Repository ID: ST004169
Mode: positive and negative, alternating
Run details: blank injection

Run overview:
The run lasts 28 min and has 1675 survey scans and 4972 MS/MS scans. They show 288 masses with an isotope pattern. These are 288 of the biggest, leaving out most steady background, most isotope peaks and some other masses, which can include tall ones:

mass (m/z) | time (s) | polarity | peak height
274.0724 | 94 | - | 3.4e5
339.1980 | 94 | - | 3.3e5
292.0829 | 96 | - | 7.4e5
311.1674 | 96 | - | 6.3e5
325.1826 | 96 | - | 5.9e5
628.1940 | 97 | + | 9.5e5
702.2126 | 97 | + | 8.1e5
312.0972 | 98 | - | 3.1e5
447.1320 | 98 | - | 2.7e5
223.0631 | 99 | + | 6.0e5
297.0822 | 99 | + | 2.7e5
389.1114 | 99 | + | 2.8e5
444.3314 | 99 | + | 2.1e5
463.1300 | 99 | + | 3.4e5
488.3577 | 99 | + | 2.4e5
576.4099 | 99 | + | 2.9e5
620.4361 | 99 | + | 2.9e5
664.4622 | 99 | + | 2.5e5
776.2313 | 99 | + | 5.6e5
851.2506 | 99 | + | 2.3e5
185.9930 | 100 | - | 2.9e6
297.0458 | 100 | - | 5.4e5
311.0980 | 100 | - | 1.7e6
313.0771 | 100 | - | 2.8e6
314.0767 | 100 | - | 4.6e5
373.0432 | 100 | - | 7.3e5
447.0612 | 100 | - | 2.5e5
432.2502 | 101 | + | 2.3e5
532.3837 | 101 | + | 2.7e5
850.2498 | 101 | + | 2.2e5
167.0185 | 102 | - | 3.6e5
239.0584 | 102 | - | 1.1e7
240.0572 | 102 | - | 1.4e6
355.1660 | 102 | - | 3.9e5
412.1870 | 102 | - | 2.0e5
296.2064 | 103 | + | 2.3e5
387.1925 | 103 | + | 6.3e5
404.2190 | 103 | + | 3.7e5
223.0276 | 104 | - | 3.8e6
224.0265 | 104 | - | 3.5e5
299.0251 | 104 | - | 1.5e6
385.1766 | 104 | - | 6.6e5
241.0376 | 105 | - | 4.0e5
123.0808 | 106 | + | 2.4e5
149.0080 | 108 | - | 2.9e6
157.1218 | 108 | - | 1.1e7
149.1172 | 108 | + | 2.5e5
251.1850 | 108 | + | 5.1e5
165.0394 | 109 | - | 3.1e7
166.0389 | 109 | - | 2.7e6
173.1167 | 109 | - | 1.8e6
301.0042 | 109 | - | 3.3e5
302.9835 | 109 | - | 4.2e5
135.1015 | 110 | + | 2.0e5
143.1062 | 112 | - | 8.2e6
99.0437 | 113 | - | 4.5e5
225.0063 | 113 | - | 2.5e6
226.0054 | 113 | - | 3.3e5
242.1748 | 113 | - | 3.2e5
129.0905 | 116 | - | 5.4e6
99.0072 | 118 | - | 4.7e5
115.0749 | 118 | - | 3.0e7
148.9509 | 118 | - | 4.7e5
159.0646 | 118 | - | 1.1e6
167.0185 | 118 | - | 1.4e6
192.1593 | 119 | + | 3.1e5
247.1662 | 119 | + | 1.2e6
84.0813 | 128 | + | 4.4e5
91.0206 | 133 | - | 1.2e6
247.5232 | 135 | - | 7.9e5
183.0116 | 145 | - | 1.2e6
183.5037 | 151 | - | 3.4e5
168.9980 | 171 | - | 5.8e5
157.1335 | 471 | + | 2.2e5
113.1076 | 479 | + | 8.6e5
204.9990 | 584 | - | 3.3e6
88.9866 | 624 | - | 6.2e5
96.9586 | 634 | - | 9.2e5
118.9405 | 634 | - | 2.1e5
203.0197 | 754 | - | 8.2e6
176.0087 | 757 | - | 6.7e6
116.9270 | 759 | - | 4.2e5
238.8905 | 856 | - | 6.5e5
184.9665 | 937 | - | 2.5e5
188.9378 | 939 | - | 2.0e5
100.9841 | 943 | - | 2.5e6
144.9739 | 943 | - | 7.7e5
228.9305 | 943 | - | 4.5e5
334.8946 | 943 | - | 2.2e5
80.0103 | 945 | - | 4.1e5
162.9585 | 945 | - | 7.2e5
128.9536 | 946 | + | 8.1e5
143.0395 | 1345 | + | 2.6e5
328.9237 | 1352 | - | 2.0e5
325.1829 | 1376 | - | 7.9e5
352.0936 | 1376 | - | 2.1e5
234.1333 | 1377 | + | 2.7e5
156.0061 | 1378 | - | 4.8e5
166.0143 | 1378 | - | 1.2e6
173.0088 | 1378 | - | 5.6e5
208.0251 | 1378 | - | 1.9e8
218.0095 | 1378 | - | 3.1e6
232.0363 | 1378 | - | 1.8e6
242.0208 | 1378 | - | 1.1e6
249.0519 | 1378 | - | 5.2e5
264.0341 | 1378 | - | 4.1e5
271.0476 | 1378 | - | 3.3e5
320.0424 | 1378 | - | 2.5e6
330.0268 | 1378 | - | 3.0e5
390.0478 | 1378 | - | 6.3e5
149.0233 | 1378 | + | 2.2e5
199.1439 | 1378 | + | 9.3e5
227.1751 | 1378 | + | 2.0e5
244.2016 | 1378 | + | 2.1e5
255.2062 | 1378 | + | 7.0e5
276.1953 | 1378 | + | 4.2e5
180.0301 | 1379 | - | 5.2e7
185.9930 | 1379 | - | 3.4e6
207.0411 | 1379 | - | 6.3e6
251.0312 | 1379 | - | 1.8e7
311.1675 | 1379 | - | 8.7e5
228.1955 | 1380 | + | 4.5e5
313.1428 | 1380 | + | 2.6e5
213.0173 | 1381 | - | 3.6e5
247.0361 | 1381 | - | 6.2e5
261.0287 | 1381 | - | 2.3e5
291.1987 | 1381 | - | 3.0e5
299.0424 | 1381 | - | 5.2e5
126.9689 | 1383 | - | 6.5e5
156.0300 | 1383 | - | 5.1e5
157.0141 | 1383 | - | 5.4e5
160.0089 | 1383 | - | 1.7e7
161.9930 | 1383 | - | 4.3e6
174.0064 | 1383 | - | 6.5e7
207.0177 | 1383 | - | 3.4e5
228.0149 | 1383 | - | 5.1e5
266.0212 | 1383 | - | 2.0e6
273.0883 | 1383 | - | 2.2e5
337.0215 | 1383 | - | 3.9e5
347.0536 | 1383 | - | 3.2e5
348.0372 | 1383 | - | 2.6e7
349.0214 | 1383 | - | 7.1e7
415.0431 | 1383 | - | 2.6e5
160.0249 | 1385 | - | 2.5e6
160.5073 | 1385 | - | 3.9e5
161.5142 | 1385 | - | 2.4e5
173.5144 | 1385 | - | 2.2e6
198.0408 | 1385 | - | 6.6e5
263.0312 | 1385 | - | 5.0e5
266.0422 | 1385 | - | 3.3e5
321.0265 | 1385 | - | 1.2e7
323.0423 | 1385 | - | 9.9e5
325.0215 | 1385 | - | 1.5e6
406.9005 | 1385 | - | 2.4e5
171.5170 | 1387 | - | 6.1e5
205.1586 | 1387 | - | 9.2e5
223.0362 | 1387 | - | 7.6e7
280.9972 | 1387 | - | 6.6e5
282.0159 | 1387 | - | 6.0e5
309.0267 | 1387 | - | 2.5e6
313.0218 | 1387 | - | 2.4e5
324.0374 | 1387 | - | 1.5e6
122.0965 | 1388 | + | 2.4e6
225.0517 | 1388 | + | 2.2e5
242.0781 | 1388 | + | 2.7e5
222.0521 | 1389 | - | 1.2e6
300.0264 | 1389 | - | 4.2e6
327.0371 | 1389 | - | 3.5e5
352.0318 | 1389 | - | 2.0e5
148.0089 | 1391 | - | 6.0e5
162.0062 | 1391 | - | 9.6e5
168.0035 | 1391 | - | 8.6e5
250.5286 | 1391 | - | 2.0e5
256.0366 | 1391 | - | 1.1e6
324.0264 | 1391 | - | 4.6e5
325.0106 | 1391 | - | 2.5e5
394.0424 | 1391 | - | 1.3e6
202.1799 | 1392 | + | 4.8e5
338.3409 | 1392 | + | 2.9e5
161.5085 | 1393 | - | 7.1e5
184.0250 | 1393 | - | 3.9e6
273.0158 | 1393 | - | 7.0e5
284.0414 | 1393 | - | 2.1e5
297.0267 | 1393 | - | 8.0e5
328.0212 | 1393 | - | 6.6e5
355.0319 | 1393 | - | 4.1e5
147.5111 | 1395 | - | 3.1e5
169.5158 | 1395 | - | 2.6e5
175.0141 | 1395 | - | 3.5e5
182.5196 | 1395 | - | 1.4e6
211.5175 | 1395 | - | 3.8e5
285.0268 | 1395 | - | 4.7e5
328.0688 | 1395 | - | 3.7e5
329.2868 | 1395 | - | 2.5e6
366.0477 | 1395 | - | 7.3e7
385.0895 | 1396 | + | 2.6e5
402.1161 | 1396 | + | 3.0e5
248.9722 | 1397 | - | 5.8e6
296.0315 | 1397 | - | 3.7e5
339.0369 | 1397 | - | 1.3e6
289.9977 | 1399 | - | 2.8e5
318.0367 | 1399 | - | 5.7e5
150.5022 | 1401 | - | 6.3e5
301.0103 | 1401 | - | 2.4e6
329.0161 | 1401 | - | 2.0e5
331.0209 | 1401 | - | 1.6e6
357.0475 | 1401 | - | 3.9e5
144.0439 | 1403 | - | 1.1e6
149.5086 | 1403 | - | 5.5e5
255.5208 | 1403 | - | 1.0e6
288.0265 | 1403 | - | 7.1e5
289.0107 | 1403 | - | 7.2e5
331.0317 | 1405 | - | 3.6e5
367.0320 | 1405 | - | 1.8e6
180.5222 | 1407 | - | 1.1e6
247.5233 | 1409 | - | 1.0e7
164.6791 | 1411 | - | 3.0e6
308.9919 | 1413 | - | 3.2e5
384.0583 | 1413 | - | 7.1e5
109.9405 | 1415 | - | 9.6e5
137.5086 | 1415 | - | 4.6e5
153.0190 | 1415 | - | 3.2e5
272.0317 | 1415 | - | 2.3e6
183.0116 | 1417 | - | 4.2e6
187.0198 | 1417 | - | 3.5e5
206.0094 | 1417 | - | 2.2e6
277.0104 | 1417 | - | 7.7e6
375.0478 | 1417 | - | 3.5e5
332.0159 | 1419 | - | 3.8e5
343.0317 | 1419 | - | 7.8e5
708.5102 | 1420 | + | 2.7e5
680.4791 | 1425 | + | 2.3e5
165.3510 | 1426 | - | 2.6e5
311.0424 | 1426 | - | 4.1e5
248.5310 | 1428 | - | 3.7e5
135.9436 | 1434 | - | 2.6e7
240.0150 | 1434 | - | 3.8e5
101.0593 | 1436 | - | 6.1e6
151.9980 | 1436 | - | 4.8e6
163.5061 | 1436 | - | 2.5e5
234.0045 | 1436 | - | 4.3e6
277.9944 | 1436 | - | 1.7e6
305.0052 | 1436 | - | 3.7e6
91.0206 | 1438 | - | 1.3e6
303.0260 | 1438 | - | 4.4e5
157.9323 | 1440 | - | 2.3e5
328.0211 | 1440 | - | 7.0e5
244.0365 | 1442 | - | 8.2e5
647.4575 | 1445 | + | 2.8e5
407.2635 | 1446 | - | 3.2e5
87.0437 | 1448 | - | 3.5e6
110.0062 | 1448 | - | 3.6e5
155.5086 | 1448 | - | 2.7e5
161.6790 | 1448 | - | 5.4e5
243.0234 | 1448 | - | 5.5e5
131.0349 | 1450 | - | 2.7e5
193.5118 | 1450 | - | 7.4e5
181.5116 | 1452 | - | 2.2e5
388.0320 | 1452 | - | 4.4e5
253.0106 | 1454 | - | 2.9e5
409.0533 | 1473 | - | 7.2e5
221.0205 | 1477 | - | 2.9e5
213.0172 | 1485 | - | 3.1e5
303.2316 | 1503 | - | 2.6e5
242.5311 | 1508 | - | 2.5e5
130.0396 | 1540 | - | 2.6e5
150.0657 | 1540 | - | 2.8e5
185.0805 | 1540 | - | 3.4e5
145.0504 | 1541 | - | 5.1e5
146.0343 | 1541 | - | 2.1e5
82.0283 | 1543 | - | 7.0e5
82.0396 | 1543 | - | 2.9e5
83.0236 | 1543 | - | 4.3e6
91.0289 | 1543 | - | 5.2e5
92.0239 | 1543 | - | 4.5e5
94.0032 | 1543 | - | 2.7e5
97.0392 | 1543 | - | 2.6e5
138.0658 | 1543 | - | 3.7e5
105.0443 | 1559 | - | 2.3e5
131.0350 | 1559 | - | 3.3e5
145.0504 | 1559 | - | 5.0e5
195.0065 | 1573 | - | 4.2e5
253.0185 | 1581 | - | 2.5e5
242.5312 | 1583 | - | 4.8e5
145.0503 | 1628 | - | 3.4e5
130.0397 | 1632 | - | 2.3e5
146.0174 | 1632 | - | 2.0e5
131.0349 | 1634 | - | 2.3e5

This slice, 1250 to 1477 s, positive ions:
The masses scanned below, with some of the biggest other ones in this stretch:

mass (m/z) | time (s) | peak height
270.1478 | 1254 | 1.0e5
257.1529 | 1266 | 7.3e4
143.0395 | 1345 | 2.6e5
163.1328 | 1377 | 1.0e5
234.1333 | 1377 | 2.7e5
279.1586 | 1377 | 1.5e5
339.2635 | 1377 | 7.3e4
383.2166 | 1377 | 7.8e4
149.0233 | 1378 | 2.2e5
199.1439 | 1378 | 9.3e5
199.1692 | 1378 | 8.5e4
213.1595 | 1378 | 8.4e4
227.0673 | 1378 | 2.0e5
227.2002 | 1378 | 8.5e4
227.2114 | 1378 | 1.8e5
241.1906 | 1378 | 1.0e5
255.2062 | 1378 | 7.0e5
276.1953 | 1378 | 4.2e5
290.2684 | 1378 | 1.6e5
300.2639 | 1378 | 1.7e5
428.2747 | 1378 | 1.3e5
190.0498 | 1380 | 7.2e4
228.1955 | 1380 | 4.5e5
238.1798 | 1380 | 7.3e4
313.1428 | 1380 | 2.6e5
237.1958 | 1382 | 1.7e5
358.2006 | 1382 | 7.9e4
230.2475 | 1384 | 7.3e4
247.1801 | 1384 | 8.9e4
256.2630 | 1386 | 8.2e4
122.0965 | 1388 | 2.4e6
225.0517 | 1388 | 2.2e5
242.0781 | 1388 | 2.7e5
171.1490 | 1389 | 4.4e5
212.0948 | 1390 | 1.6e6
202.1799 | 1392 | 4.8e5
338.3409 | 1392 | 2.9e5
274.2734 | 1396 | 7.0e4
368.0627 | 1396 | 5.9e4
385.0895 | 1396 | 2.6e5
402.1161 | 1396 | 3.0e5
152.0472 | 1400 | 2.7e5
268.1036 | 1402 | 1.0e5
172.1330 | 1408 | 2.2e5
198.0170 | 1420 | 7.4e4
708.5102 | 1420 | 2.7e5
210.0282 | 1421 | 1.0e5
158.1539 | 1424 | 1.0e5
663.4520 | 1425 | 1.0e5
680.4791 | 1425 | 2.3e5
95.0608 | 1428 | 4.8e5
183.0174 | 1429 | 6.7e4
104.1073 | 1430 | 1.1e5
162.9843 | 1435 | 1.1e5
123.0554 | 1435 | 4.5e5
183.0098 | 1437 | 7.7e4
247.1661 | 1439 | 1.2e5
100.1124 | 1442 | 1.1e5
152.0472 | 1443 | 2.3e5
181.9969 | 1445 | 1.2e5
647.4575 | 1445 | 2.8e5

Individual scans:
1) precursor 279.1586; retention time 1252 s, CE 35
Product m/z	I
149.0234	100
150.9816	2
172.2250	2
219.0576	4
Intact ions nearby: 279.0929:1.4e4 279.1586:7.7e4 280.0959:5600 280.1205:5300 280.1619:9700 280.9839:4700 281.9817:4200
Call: The ion is C16H23O4+.
Structure candidates for C16H22O4 [M+H]+, most likely first: Dibutyl phthalate, CCCCOC(=O)c1ccccc1C(=O)OCCCC 0.13; Diisobutyl phthalate, CC(C)COC(=O)c1ccccc1C(=O)OCC(C)C 0.09; Octyl hydrogen phthalate, CCCCCCCCOC(=O)c1ccccc1C(=O)O 0.06; MEHP, CCCCC(CC)COC(=O)c1ccccc1C(=O)O 0.05; something else 0.67
Peaks: 149.0234 C8H5O3+

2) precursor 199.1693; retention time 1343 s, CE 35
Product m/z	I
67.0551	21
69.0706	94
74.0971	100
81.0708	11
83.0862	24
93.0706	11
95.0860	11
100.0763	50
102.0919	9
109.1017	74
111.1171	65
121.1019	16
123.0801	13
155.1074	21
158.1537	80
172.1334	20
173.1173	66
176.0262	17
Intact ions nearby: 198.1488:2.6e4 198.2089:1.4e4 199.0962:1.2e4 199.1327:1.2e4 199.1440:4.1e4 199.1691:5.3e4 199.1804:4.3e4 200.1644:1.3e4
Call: Likely formula C12H22O2 ([M+H]+, ion C12H23O2+). The spectrum may be mixed.

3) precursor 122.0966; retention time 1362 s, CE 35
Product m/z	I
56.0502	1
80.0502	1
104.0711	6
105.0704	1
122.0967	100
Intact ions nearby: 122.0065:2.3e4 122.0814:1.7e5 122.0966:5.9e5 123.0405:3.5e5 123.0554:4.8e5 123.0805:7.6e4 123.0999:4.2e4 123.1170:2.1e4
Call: Likely formula C8H11N ([M+H]+, ion C8H12N+).

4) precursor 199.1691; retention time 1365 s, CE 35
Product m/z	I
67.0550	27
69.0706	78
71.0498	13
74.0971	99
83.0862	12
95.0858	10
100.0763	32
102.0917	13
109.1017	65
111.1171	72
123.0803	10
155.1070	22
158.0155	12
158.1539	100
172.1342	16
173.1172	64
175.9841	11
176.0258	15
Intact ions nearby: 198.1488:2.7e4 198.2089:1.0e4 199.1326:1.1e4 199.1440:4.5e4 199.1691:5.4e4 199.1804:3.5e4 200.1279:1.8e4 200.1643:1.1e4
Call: Best ion formula, uncertain: C12H23O2+. The call may need more than this one scan. Much of the strong signal is not assigned to this ion. The spectrum may be mixed.

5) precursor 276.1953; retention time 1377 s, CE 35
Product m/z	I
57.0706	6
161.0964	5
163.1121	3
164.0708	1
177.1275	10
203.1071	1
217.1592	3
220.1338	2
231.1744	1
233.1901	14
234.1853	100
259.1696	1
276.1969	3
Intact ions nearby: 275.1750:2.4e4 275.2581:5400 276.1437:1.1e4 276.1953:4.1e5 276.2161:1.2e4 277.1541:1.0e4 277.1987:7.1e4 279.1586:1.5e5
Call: The ion is C17H26NO2+.
Peaks: 57.0706 C4H9+; 161.0964 C11H13O+; 177.1275 C12H17O+; 233.1901 C16H25O+; 234.1853 C15H24NO+; 276.1969 precursor

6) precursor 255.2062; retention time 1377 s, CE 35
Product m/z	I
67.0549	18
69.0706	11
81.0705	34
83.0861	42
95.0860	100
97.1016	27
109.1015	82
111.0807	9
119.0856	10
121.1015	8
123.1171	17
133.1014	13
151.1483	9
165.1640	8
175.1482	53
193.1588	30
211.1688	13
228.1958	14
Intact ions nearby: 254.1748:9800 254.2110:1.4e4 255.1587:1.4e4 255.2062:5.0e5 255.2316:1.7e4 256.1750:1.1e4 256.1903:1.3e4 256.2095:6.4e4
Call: The ion is C14H27N2O2+.
Peaks: 67.0549 C5H7+; 69.0706 C5H9+; 81.0705 C6H9+; 83.0861 C6H11+; 95.0860 C7H11+; 97.1016 C7H13+; 109.1015 C8H13+; 111.0807 C7H11O+; 119.0856 C9H11+; 121.1015 C9H13+; 123.1171 C9H15+; 133.1014 C10H13+; 151.1483 C11H19+; 165.1640 C12H21+; 175.1482 C13H19+; 193.1588 C13H21O+; 228.1958 C13H26NO2+

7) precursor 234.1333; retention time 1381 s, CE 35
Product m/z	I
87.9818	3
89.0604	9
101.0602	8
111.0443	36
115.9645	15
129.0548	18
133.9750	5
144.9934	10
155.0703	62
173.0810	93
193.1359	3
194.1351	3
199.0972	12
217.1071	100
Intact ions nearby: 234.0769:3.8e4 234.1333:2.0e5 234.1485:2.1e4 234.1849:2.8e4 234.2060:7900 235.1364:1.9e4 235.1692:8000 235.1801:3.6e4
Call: The ion is C10H20NO5+.
Peaks: 89.0604 C4H9O2+; 101.0602 C5H9O2+; 111.0443 C6H7O2+; 129.0548 C6H9O3+; 155.0703 C8H11O3+; 173.0810 C8H13O4+; 199.0972 C10H15O4+; 217.1071 C10H17O5+

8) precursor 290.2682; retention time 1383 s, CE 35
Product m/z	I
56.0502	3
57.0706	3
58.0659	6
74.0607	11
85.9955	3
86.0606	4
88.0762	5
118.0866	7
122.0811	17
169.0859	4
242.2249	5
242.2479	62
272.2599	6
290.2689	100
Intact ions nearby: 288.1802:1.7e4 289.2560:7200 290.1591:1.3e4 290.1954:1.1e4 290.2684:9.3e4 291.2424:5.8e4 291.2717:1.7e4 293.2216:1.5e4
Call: Likely formula C16H35NO3 ([M+H]+, ion C16H36NO3+).
Structure candidates for C16H35NO3 [M+H]+, most likely first: N,N-bis(2-hydroxyethyl)dodecan-1-amine oxide, CCCCCCCCCCCC[N+]([O-])(CCO)CCO 0.49; something else 0.51
Peaks: 56.0502 C3H6N+; 57.0706 C4H9+; 58.0659 C3H8N+; 74.0607 C3H8NO+; 86.0606 C4H8NO+; 88.0762 C4H10NO+; 118.0866 C5H12NO2+; 122.0811 C4H12NO3+; 242.2479 C15H32NO+; 272.2599 C16H34NO2+; 290.2689 precursor

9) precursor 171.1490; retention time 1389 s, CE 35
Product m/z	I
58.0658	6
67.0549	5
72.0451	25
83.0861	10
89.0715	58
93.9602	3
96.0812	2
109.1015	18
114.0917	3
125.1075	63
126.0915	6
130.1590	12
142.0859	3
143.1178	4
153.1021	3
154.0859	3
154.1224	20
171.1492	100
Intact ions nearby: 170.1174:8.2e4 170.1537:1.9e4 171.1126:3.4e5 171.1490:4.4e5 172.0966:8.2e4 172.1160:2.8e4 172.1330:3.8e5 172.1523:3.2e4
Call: Likely formula C9H18N2O ([M+H]+, ion C9H19N2O+).
Peaks: 58.0658 C3H8N+; 67.0549 C5H7+; 72.0451 C3H6NO+; 83.0861 C6H11+; 89.0715 C3H9N2O+; 109.1015 C8H13+; 114.0917 C6H12NO+; 125.1075 C7H13N2+; 126.0915 C7H12NO+; 143.1178 C7H15N2O+; 154.1224 C9H16NO+; 171.1492 precursor

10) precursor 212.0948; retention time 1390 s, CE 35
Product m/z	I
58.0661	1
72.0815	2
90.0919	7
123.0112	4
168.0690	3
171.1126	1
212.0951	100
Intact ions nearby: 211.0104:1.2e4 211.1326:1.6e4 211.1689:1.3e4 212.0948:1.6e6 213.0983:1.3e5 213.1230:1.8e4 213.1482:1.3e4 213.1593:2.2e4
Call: The ion is C7H18NO4S+.
Peaks: 58.0661 C3H8N+; 72.0815 C4H10N+; 90.0919 C4H12NO+; 123.0112 C3H7O3S+; 168.0690 C5H14NO3S+; 212.0951 precursor

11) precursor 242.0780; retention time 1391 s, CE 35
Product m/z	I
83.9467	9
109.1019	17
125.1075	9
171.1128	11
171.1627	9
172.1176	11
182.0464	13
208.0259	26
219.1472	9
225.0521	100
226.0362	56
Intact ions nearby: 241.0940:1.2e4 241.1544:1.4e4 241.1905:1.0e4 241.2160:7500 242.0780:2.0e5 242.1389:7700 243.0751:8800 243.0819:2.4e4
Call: Precursor loses NH3 to 225.0521.

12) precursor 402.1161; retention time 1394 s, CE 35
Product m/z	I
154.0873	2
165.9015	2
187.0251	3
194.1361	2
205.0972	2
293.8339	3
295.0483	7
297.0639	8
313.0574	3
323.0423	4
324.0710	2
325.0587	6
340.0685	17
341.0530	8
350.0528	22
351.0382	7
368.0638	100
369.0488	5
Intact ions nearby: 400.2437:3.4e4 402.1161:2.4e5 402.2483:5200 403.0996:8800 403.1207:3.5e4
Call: Candidate ion formulas, none certain: C15H20N3O10+, score 0.18.

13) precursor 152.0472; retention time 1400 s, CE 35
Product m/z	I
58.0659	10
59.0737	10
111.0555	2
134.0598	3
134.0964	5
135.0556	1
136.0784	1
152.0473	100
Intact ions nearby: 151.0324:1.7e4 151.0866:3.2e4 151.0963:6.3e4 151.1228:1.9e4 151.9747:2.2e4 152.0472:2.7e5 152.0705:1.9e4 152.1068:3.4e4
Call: [M+K]+ of C6H11NO; best candidate, uncertain: Caprolactam, OC1=NCCCCC1. Another ion of the same compound would help confirm this.
Peaks: 58.0659 C3H8N+; 152.0473 precursor

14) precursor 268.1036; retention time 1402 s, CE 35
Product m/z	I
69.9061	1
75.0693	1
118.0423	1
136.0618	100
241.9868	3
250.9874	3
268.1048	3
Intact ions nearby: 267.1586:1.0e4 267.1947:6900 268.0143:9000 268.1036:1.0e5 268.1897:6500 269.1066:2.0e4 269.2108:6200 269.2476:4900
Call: Precursor loses C5H8O4 to 136.0618. Candidate ion formulas, none certain: C9H18NO8+, score 0.59.

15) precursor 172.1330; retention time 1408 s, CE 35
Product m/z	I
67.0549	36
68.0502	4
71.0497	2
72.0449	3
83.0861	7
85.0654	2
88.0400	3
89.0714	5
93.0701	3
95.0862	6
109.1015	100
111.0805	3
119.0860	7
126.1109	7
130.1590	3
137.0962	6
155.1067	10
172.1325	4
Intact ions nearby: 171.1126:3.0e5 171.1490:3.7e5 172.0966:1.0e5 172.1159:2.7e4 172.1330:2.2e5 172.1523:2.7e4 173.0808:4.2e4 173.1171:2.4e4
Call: Level 3: related to FA 9:2, with +H3N (+17.0265 Da). That gives C9H18NO2+. The link is tentative.
Peaks: 67.0549 C5H7+; 71.0497 C4H7O+; 83.0861 C6H11+; 85.0654 C5H9O+; 93.0701 C7H9+; 95.0862 C7H11+; 109.1015 C8H13+; 111.0805 C7H11O+; 119.0860 C9H11+; 137.0962 C9H13O+; 155.1067 C9H15O2+; 172.1325 precursor

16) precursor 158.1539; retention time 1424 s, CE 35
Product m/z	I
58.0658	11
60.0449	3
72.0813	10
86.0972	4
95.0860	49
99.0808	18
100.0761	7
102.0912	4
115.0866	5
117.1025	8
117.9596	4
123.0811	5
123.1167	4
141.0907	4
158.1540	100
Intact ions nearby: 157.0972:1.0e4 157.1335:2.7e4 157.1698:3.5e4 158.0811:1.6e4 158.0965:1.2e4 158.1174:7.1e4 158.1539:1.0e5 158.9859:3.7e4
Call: Likely formula C9H19NO ([M+H]+, ion C9H20NO+). The spectrum may be mixed.
Peaks: 58.0658 C3H8N+; 60.0449 C2H6NO+; 72.0813 C4H10N+; 86.0972 C5H12N+; 95.0860 C7H11+; 99.0808 C6H11O+; 100.0761 C5H10NO+; 102.0912 C5H12NO+; 123.1167 C9H15+; 158.1540 precursor

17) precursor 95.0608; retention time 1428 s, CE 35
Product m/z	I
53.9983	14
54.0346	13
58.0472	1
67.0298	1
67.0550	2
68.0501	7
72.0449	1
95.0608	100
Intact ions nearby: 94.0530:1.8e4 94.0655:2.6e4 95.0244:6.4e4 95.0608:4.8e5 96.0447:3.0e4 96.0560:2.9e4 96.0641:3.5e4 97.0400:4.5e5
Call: The ion is C5H7N2+.
Peaks: 54.0346 C3H4N+; 67.0298 C3H3N2+; 68.0501 C4H6N+; 95.0608 precursor

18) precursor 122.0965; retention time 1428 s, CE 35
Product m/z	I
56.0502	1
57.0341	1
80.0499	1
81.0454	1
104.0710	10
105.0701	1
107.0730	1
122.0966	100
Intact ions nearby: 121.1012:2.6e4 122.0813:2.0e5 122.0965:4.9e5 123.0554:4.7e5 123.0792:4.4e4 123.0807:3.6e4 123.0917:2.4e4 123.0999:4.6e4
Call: The ion is C8H12N+.

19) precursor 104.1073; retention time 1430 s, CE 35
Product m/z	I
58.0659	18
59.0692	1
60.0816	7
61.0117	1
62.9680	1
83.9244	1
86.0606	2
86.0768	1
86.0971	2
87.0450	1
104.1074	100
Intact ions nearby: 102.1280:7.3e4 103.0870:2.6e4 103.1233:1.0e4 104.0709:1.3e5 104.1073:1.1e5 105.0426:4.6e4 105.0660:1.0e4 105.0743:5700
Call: The ion is C5H14NO+.
Peaks: 58.0659 C3H8N+; 60.0816 C3H10N+; 86.0971 C5H12N+; 104.1074 precursor

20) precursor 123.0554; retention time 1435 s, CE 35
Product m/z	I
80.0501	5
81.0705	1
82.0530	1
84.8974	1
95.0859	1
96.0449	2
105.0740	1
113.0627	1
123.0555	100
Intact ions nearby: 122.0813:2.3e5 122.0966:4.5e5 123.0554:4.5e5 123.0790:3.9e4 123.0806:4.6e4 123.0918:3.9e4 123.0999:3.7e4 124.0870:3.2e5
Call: Tentatively Nicotinamide, NC(=O)c1cccnc1 or a related isomer (C6H6N2O, [M+H]+). Likely class: Pyridines and derivatives.
Structure candidates for C6H6N2O [M+H]+, most likely first: Nicotinamide, NC(=O)c1cccnc1 0.32; Isonicotinamide, NC(=O)c1ccncc1 0.18; something else 0.50
Peaks: 80.0501 C5H6N+; 96.0449 C5H6NO+; 123.0555 precursor

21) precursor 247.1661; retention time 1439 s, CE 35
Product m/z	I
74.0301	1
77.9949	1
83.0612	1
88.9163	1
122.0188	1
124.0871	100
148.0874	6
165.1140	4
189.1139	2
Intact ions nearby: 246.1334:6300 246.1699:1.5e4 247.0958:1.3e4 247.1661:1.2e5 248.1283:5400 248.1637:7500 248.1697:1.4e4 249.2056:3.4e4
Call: Best ion formula, uncertain: C12H19N6+.
Peaks: 124.0871 C6H10N3+; 148.0874 C8H10N3+; 165.1140 C8H13N4+

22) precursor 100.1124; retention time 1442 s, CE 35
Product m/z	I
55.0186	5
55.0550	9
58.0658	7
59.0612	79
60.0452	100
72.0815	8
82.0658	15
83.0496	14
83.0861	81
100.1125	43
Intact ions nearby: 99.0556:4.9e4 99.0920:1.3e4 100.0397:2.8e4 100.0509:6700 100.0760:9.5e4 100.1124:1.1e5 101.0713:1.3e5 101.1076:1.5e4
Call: The ion is C6H14N+. The spectrum may be mixed.

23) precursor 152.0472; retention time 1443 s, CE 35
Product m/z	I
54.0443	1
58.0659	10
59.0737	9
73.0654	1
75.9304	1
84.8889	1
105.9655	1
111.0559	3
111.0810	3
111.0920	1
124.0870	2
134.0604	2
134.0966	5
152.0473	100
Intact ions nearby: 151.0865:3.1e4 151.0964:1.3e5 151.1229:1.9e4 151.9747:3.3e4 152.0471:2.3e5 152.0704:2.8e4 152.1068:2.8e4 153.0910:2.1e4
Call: The ion is C6H11KNO+. Another ion of the same compound would help confirm this.

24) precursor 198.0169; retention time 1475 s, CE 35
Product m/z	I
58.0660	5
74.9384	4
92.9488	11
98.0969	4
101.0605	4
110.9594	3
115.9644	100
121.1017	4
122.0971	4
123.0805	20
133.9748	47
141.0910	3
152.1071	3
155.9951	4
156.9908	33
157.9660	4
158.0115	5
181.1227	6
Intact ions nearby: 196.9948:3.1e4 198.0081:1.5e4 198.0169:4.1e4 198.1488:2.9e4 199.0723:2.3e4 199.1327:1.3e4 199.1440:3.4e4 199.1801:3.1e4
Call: Reads as inorganic or metal-containing ion. The spectrum may be mixed.

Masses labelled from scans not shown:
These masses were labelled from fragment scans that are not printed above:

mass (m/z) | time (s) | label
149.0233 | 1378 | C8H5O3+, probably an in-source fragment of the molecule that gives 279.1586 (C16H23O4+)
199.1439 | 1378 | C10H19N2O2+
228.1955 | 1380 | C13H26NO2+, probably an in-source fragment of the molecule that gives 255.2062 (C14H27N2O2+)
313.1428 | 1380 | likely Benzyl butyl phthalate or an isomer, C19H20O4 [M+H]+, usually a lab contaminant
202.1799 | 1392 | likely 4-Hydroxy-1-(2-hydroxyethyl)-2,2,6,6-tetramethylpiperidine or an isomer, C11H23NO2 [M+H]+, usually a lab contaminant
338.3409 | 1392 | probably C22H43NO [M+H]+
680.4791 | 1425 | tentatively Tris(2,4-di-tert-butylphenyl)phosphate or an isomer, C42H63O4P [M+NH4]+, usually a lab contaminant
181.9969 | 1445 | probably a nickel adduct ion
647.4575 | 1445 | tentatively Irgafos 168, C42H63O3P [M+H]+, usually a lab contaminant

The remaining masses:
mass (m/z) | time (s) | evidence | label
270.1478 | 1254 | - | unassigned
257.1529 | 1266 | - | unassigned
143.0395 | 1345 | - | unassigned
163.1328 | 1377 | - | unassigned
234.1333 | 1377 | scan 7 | C10H20NO5+
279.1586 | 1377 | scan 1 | C16H23O4+
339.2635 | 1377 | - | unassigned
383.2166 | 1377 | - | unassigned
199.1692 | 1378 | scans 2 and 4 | probably C12H22O2 [M+H]+ (the spectrum may be mixed)
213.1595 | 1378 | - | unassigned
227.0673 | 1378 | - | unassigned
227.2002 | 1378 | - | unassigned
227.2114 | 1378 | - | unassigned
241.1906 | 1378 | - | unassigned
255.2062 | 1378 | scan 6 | C14H27N2O2+
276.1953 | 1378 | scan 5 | C17H26NO2+
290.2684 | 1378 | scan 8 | probably C16H35NO3 [M+H]+
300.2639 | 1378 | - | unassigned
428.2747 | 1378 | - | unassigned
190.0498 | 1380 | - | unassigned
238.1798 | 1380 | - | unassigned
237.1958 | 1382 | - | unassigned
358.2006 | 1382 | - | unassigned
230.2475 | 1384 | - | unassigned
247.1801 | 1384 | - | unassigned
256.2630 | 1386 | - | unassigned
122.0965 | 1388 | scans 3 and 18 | probably C8H11N [M+H]+
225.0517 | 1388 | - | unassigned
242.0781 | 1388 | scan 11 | unassigned
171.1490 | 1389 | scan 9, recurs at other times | probably C9H18N2O [M+H]+ (perhaps background, or a peak's tail)
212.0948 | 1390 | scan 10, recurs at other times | C7H18NO4S+ (perhaps background, or a peak's tail)
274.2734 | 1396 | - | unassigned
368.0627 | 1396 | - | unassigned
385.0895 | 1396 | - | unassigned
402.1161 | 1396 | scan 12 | unassigned
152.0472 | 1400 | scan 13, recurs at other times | tentatively Caprolactam, C6H11NO [M+K]+, usually a lab contaminant (perhaps background, or a peak's tail)
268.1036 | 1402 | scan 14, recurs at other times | unassigned (perhaps background, or a peak's tail)
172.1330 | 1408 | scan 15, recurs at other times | C9H18NO2+ (perhaps background, or a peak's tail)
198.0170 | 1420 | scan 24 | probably an inorganic or metal-containing ion
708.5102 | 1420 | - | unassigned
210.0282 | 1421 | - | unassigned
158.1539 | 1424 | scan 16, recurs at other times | probably C9H19NO [M+H]+ (the spectrum may be mixed) (perhaps background, or a peak's tail)
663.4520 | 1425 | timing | probably [M+H]+ of the molecule that gives 680.4791 (tentatively Tris(2,4-di-tert-butylphenyl)phosphate or an isomer), usually a lab contaminant
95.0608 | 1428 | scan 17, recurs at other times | C5H7N2+ (perhaps background, or a peak's tail)
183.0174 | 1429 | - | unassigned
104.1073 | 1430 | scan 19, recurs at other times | C5H14NO+ (perhaps background, or a peak's tail)
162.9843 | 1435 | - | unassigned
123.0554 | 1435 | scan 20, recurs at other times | tentatively Nicotinamide or an isomer, C6H6N2O [M+H]+ (perhaps background, or a peak's tail)
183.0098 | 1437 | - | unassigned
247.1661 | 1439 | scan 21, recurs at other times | tentatively C12H19N6+ (perhaps background, or a peak's tail)
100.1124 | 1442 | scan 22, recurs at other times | probably C6H14N+ (the spectrum may be mixed) (perhaps background, or a peak's tail)
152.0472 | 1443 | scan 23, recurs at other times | probably C6H11KNO+ (perhaps background, or a peak's tail)

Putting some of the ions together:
- At 1425 s, 2 masses probably come from one molecule, tentatively Tris(2,4-di-tert-butylphenyl)phosphate or an isomer (C42H63O4P), usually a lab contaminant: 680.4791 [M+NH4]+ and 663.4520 [M+H]+.